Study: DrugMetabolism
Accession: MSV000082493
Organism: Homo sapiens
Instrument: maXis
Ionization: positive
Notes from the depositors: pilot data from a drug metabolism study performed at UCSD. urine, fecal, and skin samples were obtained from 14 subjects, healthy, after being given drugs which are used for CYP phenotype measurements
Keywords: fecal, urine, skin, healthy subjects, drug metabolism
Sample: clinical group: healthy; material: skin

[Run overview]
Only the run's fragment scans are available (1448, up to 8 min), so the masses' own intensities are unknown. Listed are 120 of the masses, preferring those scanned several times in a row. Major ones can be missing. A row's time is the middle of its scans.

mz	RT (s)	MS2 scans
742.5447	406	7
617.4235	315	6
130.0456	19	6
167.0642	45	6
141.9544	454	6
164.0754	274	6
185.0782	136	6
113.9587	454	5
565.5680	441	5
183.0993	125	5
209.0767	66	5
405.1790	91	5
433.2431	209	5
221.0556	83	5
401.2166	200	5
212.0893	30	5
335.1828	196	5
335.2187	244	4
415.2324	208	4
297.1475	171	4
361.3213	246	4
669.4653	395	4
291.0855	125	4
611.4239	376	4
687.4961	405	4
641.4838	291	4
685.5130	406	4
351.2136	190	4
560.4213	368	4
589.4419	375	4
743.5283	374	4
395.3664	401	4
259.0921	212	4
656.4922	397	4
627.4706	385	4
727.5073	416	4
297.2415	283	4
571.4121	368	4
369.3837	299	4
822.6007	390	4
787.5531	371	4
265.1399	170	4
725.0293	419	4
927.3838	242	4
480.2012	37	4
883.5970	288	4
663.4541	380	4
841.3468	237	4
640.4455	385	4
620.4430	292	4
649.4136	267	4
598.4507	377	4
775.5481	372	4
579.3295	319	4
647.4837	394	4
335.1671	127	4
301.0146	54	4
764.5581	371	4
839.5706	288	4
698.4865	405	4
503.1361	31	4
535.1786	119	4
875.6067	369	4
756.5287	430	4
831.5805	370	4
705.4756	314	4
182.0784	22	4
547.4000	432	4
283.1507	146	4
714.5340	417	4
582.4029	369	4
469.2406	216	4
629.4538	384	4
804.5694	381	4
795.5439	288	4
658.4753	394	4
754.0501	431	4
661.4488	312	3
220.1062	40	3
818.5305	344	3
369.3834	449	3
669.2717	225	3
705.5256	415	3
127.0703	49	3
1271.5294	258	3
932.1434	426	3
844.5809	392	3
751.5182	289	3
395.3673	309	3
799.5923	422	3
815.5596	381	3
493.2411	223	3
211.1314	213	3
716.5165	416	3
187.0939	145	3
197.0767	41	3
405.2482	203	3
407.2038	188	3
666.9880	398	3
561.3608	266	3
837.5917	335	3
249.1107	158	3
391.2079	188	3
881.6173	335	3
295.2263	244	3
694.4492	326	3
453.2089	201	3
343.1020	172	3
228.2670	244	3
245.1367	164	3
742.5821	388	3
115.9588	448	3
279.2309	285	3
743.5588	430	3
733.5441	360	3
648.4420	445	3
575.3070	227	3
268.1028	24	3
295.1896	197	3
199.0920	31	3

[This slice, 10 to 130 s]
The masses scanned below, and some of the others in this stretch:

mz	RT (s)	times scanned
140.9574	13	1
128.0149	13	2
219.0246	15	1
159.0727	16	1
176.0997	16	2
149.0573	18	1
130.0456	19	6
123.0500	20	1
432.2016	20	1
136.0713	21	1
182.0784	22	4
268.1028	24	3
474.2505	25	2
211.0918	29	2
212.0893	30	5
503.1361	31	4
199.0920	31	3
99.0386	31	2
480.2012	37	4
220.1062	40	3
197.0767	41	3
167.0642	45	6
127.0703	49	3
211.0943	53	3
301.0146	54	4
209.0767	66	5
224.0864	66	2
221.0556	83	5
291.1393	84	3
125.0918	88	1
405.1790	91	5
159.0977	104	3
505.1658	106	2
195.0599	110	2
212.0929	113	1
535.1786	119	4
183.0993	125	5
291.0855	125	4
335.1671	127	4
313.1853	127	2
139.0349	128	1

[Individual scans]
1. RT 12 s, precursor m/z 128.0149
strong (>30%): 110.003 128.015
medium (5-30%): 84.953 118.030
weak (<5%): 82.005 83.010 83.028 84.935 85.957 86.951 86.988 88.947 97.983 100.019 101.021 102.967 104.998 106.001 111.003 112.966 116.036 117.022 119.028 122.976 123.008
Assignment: The ion is C5H6NOS+. This scan alone may not settle the call.

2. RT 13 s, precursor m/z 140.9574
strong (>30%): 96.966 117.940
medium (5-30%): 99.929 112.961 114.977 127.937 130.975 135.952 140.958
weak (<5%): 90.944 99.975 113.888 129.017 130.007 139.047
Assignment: Reads as inorganic or metal-containing ion.

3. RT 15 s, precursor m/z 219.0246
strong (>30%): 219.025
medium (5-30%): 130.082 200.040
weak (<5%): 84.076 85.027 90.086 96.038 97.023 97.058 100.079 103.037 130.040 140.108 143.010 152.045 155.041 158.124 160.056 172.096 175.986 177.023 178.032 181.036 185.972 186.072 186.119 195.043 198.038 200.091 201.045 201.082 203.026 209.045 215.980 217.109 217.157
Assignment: No confident match or formula.

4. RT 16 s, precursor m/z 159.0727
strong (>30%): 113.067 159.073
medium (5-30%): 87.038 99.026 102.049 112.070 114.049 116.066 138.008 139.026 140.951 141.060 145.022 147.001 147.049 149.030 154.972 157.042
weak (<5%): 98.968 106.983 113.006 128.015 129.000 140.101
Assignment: Mass differences fit H2O to 141.060, HNCO to 116.066, CH2O2 to 113.067.

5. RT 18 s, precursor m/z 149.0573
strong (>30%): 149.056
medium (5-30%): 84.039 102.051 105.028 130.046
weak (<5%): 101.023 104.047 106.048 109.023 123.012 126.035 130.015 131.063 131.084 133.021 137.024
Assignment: Tentative composition C7H10NaO2+. This scan alone may not settle the call.

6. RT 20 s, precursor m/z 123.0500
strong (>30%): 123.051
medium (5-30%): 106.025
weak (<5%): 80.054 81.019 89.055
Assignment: Tentative composition CH7N4O3+. This scan alone may not settle the call.

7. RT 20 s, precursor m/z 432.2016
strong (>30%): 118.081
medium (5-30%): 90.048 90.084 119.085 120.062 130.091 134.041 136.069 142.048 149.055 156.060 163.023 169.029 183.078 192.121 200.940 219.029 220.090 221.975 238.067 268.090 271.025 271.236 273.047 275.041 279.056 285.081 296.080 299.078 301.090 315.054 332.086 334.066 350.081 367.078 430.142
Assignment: Tentative composition C23H30NO7+. This scan alone may not settle the call. Some main peaks are unassigned, so the spectrum may be mixed.

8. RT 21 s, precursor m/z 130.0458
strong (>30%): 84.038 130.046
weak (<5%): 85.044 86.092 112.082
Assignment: Formula only (level 4): ion C6H6F2N+; adduct uncertain.

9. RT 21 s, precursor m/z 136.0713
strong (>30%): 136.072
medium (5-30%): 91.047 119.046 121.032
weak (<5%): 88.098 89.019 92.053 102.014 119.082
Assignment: Tentative composition C3H10N3O3+.

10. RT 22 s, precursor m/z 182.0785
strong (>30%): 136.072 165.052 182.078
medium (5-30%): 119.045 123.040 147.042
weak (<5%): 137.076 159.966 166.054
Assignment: Tentative composition C7H13NNaO3+. This scan alone may not settle the call.
Assigned peaks: 119.045 C6H8NaO+; 123.040 C5H8NaO2+; 136.072 C6H11NNaO+; 165.052 C7H10NaO3+; 182.078 precursor

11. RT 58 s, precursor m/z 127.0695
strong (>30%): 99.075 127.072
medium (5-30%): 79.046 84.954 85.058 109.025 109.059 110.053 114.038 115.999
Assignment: Mass differences fit H2O to 109.059, CO to 99.075, C2H2O to 85.058.

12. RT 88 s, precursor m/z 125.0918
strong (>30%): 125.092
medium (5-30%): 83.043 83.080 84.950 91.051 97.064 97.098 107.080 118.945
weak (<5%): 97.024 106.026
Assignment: Mass differences fit H2O to 107.080, C2H2O to 83.080.

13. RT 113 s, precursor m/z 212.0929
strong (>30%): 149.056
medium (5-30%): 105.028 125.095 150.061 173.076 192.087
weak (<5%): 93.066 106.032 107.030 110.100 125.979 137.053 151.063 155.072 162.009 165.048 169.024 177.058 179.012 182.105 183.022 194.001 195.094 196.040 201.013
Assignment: Tentative composition C10H14NO4+. Some main peaks are unassigned, so the spectrum may be mixed.

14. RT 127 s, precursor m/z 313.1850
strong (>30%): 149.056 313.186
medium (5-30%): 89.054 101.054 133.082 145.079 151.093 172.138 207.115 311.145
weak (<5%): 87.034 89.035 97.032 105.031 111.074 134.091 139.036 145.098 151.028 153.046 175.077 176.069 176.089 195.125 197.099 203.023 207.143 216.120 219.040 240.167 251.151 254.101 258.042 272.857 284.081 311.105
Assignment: The ion is C13H29O8+. This scan alone may not settle the call. Some main peaks are unassigned, so the spectrum may be mixed.

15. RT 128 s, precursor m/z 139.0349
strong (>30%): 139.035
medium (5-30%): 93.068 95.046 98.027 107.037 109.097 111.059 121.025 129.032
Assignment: Tentative composition C5H8NaO3+. This scan alone may not settle the call.

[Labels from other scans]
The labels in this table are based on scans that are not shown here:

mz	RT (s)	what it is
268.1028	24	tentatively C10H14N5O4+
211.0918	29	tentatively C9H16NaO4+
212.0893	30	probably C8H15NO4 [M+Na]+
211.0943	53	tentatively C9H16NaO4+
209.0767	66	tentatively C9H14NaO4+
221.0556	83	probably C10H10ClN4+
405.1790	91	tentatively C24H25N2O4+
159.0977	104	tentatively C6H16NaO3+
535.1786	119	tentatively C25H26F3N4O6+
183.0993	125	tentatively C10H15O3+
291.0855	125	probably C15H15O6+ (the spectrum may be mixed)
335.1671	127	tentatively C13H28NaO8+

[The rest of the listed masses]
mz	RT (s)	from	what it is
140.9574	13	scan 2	probably an inorganic or metal-containing ion
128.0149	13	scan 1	probably C5H6NOS+
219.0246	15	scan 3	no label
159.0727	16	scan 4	no label
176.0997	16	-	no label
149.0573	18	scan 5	tentatively C7H10NaO2+
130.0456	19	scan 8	C6H6F2N+
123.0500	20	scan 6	tentatively CH7N4O3+
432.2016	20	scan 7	tentatively C23H30NO7+ (the spectrum may be mixed)
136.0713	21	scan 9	tentatively C3H10N3O3+
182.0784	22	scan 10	tentatively C7H13NNaO3+
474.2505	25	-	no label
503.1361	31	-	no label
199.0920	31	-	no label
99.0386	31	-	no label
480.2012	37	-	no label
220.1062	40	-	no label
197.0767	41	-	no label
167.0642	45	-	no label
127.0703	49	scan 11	no label
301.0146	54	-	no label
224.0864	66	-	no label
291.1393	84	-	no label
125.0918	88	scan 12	no label
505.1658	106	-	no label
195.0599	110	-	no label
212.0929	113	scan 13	tentatively C10H14NO4+ (the spectrum may be mixed)
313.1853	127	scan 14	probably C13H29O8+ (the spectrum may be mixed), in a PEG-type series, so probably a contaminant
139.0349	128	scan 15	tentatively C5H8NaO3+